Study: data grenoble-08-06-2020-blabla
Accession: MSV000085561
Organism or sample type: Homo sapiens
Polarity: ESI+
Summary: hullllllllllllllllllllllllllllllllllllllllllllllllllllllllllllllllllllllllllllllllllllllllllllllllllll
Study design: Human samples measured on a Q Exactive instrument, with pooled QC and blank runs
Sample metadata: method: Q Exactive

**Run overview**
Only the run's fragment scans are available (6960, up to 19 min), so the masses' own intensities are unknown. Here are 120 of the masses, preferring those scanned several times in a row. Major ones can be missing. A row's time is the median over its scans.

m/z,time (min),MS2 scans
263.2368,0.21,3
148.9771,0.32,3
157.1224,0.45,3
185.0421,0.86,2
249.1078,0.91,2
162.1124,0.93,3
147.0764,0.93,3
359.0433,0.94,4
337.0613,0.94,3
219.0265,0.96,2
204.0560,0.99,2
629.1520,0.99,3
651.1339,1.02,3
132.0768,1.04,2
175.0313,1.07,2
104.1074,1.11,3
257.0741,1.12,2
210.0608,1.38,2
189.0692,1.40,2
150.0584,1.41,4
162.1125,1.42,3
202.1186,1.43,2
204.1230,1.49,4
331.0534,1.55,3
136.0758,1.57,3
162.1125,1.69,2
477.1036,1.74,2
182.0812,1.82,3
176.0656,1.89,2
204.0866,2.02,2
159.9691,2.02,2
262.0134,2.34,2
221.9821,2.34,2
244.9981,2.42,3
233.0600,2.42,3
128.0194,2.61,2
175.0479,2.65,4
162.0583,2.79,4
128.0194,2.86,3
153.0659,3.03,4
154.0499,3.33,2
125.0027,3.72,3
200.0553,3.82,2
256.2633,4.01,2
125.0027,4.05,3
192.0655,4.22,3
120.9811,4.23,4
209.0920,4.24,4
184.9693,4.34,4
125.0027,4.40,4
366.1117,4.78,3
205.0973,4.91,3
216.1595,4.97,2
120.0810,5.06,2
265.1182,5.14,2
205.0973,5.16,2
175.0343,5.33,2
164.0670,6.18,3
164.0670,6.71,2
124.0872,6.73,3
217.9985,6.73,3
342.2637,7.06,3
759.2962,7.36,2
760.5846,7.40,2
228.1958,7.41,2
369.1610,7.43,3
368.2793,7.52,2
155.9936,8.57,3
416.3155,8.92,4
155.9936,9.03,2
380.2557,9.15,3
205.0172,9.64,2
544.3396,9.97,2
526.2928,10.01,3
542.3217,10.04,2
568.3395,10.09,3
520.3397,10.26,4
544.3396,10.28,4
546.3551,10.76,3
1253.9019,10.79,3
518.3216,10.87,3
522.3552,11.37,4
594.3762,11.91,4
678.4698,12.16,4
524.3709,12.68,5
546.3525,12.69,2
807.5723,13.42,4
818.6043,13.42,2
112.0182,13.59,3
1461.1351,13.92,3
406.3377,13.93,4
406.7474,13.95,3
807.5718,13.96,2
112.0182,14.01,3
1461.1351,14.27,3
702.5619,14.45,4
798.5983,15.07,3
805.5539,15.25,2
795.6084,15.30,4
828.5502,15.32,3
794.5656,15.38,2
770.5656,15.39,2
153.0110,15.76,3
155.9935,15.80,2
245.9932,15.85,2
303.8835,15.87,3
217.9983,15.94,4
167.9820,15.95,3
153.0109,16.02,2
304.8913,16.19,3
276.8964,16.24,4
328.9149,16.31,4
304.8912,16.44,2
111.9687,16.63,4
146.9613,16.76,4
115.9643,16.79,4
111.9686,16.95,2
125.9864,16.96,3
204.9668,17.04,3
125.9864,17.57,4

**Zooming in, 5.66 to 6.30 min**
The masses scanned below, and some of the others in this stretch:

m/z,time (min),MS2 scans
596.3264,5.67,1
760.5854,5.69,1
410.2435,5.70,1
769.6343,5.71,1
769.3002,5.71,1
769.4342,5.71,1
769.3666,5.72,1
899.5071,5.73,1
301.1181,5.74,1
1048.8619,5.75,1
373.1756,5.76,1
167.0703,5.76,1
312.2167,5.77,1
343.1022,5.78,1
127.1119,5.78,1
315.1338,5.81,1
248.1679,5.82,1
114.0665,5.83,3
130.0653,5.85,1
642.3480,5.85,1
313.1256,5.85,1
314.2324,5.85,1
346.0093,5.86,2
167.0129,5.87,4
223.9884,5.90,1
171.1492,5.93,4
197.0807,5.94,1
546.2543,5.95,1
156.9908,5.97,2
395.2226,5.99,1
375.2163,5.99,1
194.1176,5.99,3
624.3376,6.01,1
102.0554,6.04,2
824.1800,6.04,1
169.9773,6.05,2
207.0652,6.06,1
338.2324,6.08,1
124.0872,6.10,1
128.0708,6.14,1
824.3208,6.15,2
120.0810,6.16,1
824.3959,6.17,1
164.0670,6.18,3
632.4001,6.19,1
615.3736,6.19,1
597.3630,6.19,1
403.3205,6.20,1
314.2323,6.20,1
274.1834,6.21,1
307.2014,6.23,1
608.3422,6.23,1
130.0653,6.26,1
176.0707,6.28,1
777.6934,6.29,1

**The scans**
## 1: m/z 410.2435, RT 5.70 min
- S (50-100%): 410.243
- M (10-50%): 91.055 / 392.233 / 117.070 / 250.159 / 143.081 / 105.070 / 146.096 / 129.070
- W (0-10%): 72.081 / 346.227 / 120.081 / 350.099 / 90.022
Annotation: Likely formula C24H31N3O3 ([M+H]+, ion C24H32N3O3+). Confidence 0.81.
Assigned peaks:
- 72.081 C4H10N+
- 91.055 C7H7+
- 105.070 C8H9+
- 117.070 C9H9+
- 120.081 C8H10N+
- 129.070 C10H9+
- 143.081 C6H11N2O2+
- 146.096 C10H12N+
- 410.243 C24H32N3O3+ (precursor)

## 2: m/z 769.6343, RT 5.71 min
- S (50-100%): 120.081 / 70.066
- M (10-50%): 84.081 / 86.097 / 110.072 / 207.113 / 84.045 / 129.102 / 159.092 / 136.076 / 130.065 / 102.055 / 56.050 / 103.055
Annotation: Fragments with one fitting formula: 136.076 C8H10NO+, 130.065 C9H8N+, 129.102 C6H13N2O+, 120.081 C8H10N+, 110.072 C5H8N3+, 103.055 C8H7+, 102.055 C4H8NO2+, 86.097 C5H12N+, 84.081 C5H10N+, 84.045 C4H6NO+, 70.066 C4H8N+. Possible markers: 136.076 (tyrosine immonium), 120.081 (phenylalanine immonium), 110.072 (histidine immonium). No formula scored well. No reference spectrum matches.

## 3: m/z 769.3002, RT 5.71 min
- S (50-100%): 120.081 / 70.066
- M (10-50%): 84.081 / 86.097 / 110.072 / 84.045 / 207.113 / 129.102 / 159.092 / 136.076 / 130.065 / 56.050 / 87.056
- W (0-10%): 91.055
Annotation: Fragments with one fitting formula: 159.092 C10H11N2+, 136.076 C8H10NO+, 130.065 C9H8N+, 129.102 C6H13N2O+, 120.081 C8H10N+, 110.072 C5H8N3+, 91.055 C7H7+, 87.056 C3H7N2O+, 86.097 C5H12N+, 84.081 C5H10N+, 84.045 C4H6NO+, 70.066 C4H8N+. Possible markers: 159.092 (tryptophan immonium), 136.076 (tyrosine immonium), 120.081 (phenylalanine immonium). No formula scored well. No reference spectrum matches.

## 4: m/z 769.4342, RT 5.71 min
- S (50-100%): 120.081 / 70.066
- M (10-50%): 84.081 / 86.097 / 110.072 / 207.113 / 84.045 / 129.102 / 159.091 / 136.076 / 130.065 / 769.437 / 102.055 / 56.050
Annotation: Fragments with one fitting formula: 136.076 C8H10NO+, 130.065 C9H8N+, 129.102 C6H13N2O+, 120.081 C8H10N+, 110.072 C5H8N3+, 102.055 C4H8NO2+, 86.097 C5H12N+, 84.081 C5H10N+, 84.045 C4H6NO+, 70.066 C4H8N+. Possible markers: 136.076 (tyrosine immonium), 130.065 (indole methylene), 120.081 (phenylalanine immonium). No formula scored well. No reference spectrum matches.

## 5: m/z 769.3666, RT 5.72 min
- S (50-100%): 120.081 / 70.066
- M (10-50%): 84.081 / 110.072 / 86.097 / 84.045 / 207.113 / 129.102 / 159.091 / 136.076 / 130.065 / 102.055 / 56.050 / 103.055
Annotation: Best ion formula, uncertain: C42H54N2NaO10+. This ion alone may not settle the call. Confidence 0.73.
Assigned peaks:
- 56.050 C3H6N+
- 70.066 C4H8N+
- 84.045 C4H6NO+
- 84.081 C5H10N+
- 86.097 C5H12N+
- 102.055 C4H8NO2+
- 103.055 C8H7+
- 120.081 C8H10N+
- 129.102 C6H13N2O+
- 130.065 C9H8N+
- 136.076 C8H10NO+
- 159.091 C10H11N2+
- 207.113 C11H15N2O2+

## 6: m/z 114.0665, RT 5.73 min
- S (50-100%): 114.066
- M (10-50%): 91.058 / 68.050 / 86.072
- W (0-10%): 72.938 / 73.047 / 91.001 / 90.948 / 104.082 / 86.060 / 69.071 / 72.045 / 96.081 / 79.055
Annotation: Best ion formula, uncertain: C4H8N3O+. The call may need more than this one scan.

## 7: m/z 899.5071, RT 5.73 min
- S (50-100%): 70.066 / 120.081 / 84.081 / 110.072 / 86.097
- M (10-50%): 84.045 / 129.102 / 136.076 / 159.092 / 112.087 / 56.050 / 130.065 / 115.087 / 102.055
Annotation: Fragments with one fitting formula: 136.076 C8H10NO+, 129.102 C6H13N2O+, 120.081 C8H10N+, 115.087 C5H11N2O+, 112.087 C5H10N3+, 110.072 C5H8N3+, 102.055 C4H8NO2+, 86.097 C5H12N+, 84.081 C5H10N+, 84.045 C4H6NO+, 70.066 C4H8N+. Possible markers: 136.076 (tyrosine immonium), 120.081 (phenylalanine immonium), 110.072 (histidine immonium). No formula scored well. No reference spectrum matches.

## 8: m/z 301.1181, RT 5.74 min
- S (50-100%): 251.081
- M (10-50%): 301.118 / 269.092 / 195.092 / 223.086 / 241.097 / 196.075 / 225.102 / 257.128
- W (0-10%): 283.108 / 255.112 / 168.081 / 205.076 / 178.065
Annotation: Likely formula C16H16N2O4 ([M+H]+, ion C16H17N2O4+).

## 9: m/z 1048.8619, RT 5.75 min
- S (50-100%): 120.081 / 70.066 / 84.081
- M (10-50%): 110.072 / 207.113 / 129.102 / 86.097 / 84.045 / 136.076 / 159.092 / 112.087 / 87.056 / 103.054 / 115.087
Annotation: Fragments with one fitting formula: 136.076 C8H10NO+, 129.102 C6H13N2O+, 120.081 C8H10N+, 115.087 C5H11N2O+, 112.087 C5H10N3+, 110.072 C5H8N3+, 103.054 C8H7+, 87.056 C3H7N2O+, 86.097 C5H12N+, 84.081 C5H10N+, 84.045 C4H6NO+, 70.066 C4H8N+. Possible markers: 136.076 (tyrosine immonium), 120.081 (phenylalanine immonium), 110.072 (histidine immonium). No formula scored well. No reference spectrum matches.

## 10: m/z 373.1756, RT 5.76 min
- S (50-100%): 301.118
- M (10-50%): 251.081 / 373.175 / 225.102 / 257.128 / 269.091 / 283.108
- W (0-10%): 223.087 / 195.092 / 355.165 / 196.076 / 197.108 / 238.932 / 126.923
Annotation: Composition C20H25N2O5+; not identified further.

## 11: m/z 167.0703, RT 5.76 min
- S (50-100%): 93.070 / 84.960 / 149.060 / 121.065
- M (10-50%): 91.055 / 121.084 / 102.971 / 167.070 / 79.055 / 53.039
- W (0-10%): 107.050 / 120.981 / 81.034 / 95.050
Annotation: Composition C9H11O3+; not identified further. Possibly formed in the source. Confidence 0.99.
Assigned peaks:
- 53.039 C4H5+ loss of C5H6O3
- 79.055 C6H7+ loss of C3H4O3
- 81.034 C5H5O+ loss of C4H6O2
- 91.055 C7H7+ loss of C2H4O3
- 93.070 C7H9+ loss of C2H2O3
- 95.050 C6H7O+ loss of C3H4O2
- 107.050 C7H7O+ loss of C2H4O2
- 121.065 C8H9O+ loss of CH2O2
- 149.060 C9H9O2+ loss of H2O
- 167.070 C9H11O3+ (precursor)

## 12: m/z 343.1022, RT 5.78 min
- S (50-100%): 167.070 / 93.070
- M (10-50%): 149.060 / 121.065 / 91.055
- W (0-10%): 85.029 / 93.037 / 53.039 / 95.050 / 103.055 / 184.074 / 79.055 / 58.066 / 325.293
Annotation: Composition C15H19O9+; not identified further. Confidence 0.93.
Assigned peaks:
- 53.039 C4H5+
- 85.029 C4H5O2+
- 91.055 C7H7+
- 93.070 C7H9+
- 95.050 C6H7O+
- 121.065 C8H9O+
- 149.060 C9H9O2+ loss of C6H10O7
- 167.070 C9H11O3+ loss of C6H8O6

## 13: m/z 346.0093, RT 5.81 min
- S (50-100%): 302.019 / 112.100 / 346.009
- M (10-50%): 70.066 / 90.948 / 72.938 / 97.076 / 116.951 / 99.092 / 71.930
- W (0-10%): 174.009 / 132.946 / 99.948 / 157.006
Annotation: Reads as iron adduct ion (FeC10H14N2O8+). Confidence 0.67.

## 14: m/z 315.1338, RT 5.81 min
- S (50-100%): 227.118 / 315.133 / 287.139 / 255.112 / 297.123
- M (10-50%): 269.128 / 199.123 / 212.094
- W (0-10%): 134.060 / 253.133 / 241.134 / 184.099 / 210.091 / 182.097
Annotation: Tentatively C=CC1=C(C)C(=O)NC1=Cc1[nH]c(C=O)c(CCC(=O)O)c1C or a related isomer (C17H18N2O4, [M+H]+).

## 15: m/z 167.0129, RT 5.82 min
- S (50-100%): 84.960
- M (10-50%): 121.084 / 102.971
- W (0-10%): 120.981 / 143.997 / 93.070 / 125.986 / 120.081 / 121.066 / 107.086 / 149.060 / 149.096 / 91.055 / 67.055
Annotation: Reads as calcium adduct ion (CaC5H7N2O2+). A better scan would help confirm this. Confidence 0.74.

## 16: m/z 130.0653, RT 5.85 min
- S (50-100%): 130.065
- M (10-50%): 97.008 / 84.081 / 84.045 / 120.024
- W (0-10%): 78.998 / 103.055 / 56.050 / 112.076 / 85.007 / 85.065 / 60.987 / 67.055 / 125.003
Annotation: Composition C9H8N+; not identified further.

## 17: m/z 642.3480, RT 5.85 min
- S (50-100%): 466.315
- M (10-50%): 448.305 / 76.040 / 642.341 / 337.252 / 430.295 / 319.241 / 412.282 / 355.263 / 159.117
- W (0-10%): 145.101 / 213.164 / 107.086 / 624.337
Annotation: Likely formula C32H51NO12 ([M+H]+, ion C32H52NO12+). Confidence 0.97. Class: Steroids and steroid derivatives.
Possible structures for C32H51NO12 [M+H]+ (probability):
- CC(CCC(=O)NCC(=O)O)C1CCC2C3C(O)CC4CC(OC5OC(C(=O)O)C(O)C(O)C5O)CCC4(C)C3CC(O)C12C 0.07
- CC(CCC(=O)NCC(=O)O)C1CCC2C3CCC4CC(OC5OC(C(=O)O)C(O)C(O)C5O)CC(O)C4(C)C3CC(O)C12C 0.06
- CC(CCC(=O)NCC(=O)O)C1CCC2C3C(OC4OC(C(=O)O)C(O)C(O)C4O)C(O)C4CC(O)CCC4(C)C3CCC12C (in silico) 0.04
- CC(CCC(=O)NCC(=O)O)C1CCC2C3C(O)C(OC4OC(C(=O)O)C(O)C(O)C4O)C4CC(O)CCC4(C)C3CCC12C (in silico) 0.04
- none of these 0.79
Assigned peaks:
- 76.040 C2H6NO2+
- 107.086 C8H11+
- 145.101 C11H13+
- 159.117 C12H15+
- 213.164 C16H21+
- 355.263 C24H35O2+

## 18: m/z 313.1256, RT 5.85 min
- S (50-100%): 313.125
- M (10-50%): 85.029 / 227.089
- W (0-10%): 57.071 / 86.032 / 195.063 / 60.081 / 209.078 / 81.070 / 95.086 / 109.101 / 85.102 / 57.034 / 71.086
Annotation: Likely formula C13H22O7 ([M+Na]+, ion C13H22NaO7+). Confidence 0.80.
Assigned peaks:
- 57.034 C3H5O+
- 57.071 C4H9+
- 71.086 C5H11+
- 81.070 C6H9+
- 85.029 C4H5O2+
- 85.102 C6H13+
- 95.086 C7H11+
- 109.101 C8H13+
- 195.063 C8H12NaO4+ loss of C5H10O3
- 209.078 C9H14NaO4+ loss of C4H8O3
- 313.125 C13H22NaO7+ (precursor)

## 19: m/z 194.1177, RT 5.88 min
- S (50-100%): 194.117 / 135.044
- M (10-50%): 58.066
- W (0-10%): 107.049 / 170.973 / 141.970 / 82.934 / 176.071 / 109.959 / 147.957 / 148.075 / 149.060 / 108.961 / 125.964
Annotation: Tentatively (4-carboxyphenyl)methyl-trimethylazanium, C[N+](C)(C)Cc1ccc(C(=O)O)cc1 (C11H16NO2, [M]+). Confidence 0.55.
Possible structures for C11H16NO2 [M]+ (probability):
- (4-carboxyphenyl)methyl-trimethylazanium, C[N+](C)(C)Cc1ccc(C(=O)O)cc1 0.55
- (3-carboxyphenyl)methyl-trimethylazanium, C[N+](C)(C)Cc1cccc(C(=O)O)c1 0.06
- none of these 0.39
Assigned peaks:
- 58.066 C3H8N+ loss of C8H8O2
- 107.049 C7H7O+ loss of C4H9NO
- 135.044 C8H7O2+ loss of C3H9N
- 194.117 C11H16NO2+ (precursor)

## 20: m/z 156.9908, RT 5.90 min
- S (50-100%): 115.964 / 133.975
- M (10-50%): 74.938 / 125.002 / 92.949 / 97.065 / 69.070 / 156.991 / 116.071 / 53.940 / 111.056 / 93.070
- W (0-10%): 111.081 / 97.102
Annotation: Likely inorganic or metal-containing ion. Confidence 0.80.

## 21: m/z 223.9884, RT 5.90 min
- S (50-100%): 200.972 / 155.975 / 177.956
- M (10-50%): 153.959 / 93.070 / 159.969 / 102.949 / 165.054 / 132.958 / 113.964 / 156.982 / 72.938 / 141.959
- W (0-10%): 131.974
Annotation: Likely inorganic or metal-containing ion. Confidence 0.80.

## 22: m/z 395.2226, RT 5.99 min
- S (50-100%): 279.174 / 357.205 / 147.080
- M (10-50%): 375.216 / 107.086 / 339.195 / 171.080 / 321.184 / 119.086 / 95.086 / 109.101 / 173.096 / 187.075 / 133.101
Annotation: Fragments with one fitting formula: 133.101 C10H13+, 119.086 C9H11+, 109.101 C8H13+, 107.086 C8H11+, 95.086 C7H11+. No formula scored well. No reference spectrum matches.

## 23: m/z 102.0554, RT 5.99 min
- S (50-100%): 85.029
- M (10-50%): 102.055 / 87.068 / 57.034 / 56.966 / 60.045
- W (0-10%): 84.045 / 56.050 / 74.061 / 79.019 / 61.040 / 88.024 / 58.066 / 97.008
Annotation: Likely formula C4H7NO2 ([M+H]+, ion C4H8NO2+). Confidence 0.75.
Possible structures for C4H7NO2 [M+H]+ (probability):
- Acetoacetamide, CC(=O)CC(N)=O 0.27
- none of these 0.73
Assigned peaks:
- 56.050 C3H6N+ loss of CH2O2
- 57.034 C3H5O+ loss of CH3NO
- 60.045 C2H6NO+ loss of C2H2O
- 74.061 C3H8NO+ loss of CO
- 84.045 C4H6NO+ loss of H2O
- 85.029 C4H5O2+ loss of NH3
- 102.055 C4H8NO2+ (precursor)

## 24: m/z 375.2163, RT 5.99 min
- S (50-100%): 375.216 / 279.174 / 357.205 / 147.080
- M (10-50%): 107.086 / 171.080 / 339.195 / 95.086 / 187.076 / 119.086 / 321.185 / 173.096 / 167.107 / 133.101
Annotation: Fragments with one fitting formula: 133.101 C10H13+, 119.086 C9H11+, 107.086 C8H11+, 95.086 C7H11+. No formula scored well. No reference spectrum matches.

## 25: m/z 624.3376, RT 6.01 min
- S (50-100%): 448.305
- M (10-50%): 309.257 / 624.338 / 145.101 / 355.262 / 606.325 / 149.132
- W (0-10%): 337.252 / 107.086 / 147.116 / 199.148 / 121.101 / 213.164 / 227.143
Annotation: Composition C32H50NO11+; not identified further. Confidence 0.94. Class: Steroids and steroid derivatives.
Assigned peaks:
- 107.086 C8H11+
- 121.101 C9H13+
- 145.101 C11H13+
- 147.116 C11H15+
- 149.132 C11H17+
- 199.148 C15H19+
- 213.164 C16H21+
- 624.338 C32H50NO11+ (precursor)

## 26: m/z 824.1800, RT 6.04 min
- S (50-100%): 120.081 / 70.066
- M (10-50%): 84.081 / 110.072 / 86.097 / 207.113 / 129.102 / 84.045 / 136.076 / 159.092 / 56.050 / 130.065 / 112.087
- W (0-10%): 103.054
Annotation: Fragments with one fitting formula: 136.076 C8H10NO+, 130.065 C9H8N+, 129.102 C6H13N2O+, 120.081 C8H10N+, 112.087 C5H10N3+, 110.072 C5H8N3+, 103.054 C8H7+, 86.097 C5H12N+, 84.081 C5H10N+, 84.045 C4H6NO+, 70.066 C4H8N+. Possible markers: 136.076 (tyrosine immonium), 120.081 (phenylalanine immonium), 110.072 (histidine immonium). No formula scored well. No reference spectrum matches.

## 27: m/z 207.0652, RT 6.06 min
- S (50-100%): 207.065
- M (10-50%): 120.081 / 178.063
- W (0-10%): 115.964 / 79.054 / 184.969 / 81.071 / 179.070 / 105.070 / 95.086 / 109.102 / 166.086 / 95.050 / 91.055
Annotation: Mass differences fit CO to 179.070. Fragments with one fitting formula: 105.070 C8H9+, 95.086 C7H11+, 95.050 C6H7O+, 91.055 C7H7+, 81.071 C6H9+, 79.054 C6H7+. Possible markers: 91.055 (benzyl or tropylium). No formula scored well. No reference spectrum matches.

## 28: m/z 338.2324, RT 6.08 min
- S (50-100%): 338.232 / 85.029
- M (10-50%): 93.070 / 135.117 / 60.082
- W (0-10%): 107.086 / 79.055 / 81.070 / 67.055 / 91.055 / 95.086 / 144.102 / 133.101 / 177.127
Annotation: Likely formula C19H31NO4 ([M+H]+, ion C19H32NO4+). Confidence 0.79.
Assigned peaks:
- 60.082 C3H10N+
- 67.055 C5H7+
- 79.055 C6H7+
- 81.070 C6H9+
- 85.029 C4H5O2+
- 91.055 C7H7+
- 93.070 C7H9+
- 95.086 C7H11+
- 107.086 C8H11+
- 133.101 C10H13+
- 135.117 C10H15+
- 144.102 C7H14NO2+ loss of C12H18O2
- 338.232 C19H32NO4+ (precursor)

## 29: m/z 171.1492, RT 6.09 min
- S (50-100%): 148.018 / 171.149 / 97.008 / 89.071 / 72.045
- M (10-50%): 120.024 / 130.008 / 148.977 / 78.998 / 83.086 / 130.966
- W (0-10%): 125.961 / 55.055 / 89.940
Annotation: Likely formula C9H18N2O ([M+H]+, ion C9H19N2O+). Much of the strong signal is not assigned to this ion.

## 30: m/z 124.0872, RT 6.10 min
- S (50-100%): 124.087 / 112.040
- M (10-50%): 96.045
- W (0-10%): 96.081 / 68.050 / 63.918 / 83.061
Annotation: Best ion formula, uncertain: C6H10N3+. The call may need more than this one scan.

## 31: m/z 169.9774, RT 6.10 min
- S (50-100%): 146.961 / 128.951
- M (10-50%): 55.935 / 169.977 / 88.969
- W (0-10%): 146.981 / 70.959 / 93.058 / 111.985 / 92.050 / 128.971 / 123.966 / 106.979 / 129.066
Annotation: Likely inorganic or metal-containing ion. Confidence 0.80.

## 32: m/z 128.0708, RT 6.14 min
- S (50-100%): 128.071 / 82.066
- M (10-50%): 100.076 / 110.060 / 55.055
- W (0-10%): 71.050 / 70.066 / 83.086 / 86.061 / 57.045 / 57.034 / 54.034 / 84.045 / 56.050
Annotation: Level 3: related to the [M+H]+ ion of 4-Hydroxy-2,5-Dimethylfuran-3(2h)-One, CC1=C(O)C(=O)C(C)O1, with +HN -O (-0.9840 Da). Likely C6H9NO2, observed as [M+H]+. The scaffold is a hypothesis.
Assigned peaks:
- 54.034 C3H4N+ loss of C3H6O2
- 55.055 C4H7+ loss of C2H3NO2
- 56.050 C3H6N+ loss of C3H4O2
- 57.034 C3H5O+ loss of C3H5NO
- 70.066 C4H8N+ loss of C2H2O2
- 71.050 C4H7O+ loss of C2H3NO
- 82.066 C5H8N+ loss of CH2O2
- 84.045 C4H6NO+ loss of C2H4O
- 86.061 C4H8NO+ loss of C2H2O
- 100.076 C5H10NO+ loss of CO
- 110.060 C6H8NO+ loss of H2O
- 128.071 C6H10NO2+ (precursor)

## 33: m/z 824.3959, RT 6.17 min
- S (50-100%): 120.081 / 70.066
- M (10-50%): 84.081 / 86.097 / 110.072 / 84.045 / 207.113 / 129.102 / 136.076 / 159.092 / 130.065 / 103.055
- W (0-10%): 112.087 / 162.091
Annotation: Fragments with one fitting formula: 136.076 C8H10NO+, 129.102 C6H13N2O+, 120.081 C8H10N+, 112.087 C5H10N3+, 110.072 C5H8N3+, 103.055 C8H7+, 86.097 C5H12N+, 84.081 C5H10N+, 84.045 C4H6NO+, 70.066 C4H8N+. Possible markers: 136.076 (tyrosine immonium), 120.081 (phenylalanine immonium), 110.072 (histidine immonium). No formula scored well. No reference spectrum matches.

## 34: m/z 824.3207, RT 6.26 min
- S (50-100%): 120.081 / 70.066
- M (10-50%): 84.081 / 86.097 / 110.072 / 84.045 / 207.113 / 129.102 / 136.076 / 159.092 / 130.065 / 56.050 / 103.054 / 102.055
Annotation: Fragments with one fitting formula: 159.092 C10H11N2+, 130.065 C9H8N+, 129.102 C6H13N2O+, 120.081 C8H10N+, 110.072 C5H8N3+, 103.054 C8H7+, 102.055 C4H8NO2+, 86.097 C5H12N+, 84.081 C5H10N+, 84.045 C4H6NO+, 70.066 C4H8N+. Possible markers: 159.092 (tryptophan immonium), 120.081 (phenylalanine immonium), 110.072 (histidine immonium). No formula scored well. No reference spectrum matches.

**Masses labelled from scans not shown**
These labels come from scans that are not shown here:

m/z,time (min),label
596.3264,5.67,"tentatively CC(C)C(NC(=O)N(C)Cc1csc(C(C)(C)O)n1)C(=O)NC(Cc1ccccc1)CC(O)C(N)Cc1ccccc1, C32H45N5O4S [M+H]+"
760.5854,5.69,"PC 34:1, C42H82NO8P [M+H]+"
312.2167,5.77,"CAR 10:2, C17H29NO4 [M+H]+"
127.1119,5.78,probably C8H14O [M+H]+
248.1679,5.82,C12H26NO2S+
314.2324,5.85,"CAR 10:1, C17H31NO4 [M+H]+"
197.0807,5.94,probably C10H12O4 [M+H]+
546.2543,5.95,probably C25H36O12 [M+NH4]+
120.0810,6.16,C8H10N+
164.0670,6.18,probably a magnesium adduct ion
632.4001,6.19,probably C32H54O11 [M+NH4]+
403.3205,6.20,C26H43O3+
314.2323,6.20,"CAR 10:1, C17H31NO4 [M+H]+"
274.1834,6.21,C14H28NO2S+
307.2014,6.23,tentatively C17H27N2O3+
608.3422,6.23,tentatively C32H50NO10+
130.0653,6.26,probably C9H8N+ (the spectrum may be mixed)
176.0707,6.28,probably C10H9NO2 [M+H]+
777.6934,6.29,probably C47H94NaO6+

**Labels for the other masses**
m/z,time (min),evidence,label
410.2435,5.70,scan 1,probably C24H31N3O3 [M+H]+
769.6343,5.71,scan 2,not assigned
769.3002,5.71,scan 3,not assigned
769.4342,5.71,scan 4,not assigned
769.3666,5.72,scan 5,tentatively C42H54N2NaO10+
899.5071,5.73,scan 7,not assigned
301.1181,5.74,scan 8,probably C16H16N2O4 [M+H]+
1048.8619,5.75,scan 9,not assigned
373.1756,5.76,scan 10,probably C20H25N2O5+
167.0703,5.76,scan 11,C9H11O3+
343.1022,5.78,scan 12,C15H19O9+
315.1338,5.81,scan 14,"tentatively C=CC1=C(C)C(=O)NC1=Cc1[nH]c(C=O)c(CCC(=O)O)c1C or an isomer, C17H18N2O4 [M+H]+"
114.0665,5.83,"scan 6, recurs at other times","tentatively C4H8N3O+ (perhaps background, or a peak's tail)"
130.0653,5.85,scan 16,probably C9H8N+
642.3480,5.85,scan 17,probably C32H51NO12 [M+H]+
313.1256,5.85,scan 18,probably C13H22O7 [M+Na]+
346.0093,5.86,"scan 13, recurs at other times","probably an iron adduct ion (perhaps background, or a peak's tail)"
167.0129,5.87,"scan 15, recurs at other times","probably a calcium adduct ion (perhaps background, or a peak's tail)"
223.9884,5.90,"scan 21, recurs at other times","probably an inorganic or metal-containing ion (perhaps background, or a peak's tail)"
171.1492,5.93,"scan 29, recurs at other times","probably C9H18N2O [M+H]+ (the spectrum may be mixed) (perhaps background, or a peak's tail)"
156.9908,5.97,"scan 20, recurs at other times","probably an inorganic or metal-containing ion (perhaps background, or a peak's tail)"
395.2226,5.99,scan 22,not assigned
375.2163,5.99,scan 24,not assigned
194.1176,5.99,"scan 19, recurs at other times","tentatively (4-carboxyphenyl)methyl-trimethylazanium, C11H16NO2 [M]+, usually a lab contaminant (perhaps background, or a peak's tail)"
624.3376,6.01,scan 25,C32H50NO11+
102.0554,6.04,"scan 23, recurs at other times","probably C4H7NO2 [M+H]+ (perhaps background, or a peak's tail)"
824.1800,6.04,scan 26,not assigned
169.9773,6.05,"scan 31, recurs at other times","probably an inorganic or metal-containing ion (perhaps background, or a peak's tail)"
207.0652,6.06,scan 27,not assigned
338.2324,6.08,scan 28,probably C19H31NO4 [M+H]+
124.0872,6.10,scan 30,tentatively C6H10N3+
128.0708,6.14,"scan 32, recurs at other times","probably C6H9NO2 [M+H]+ (perhaps background, or a peak's tail)"
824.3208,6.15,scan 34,not assigned
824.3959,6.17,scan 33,not assigned
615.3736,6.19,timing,probably [M+H]+ of the molecule that gives 632.4001 (C32H54O11)
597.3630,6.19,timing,probably [M+H-H2O]+ of the molecule that gives 632.4001 (C32H54O11)

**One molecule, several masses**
- At 6.19 min, 3 masses probably come from one molecule, C32H54O11: 632.4001 [M+NH4]+, 615.3736 [M+H]+ and 597.3630 [M+H-H2O]+.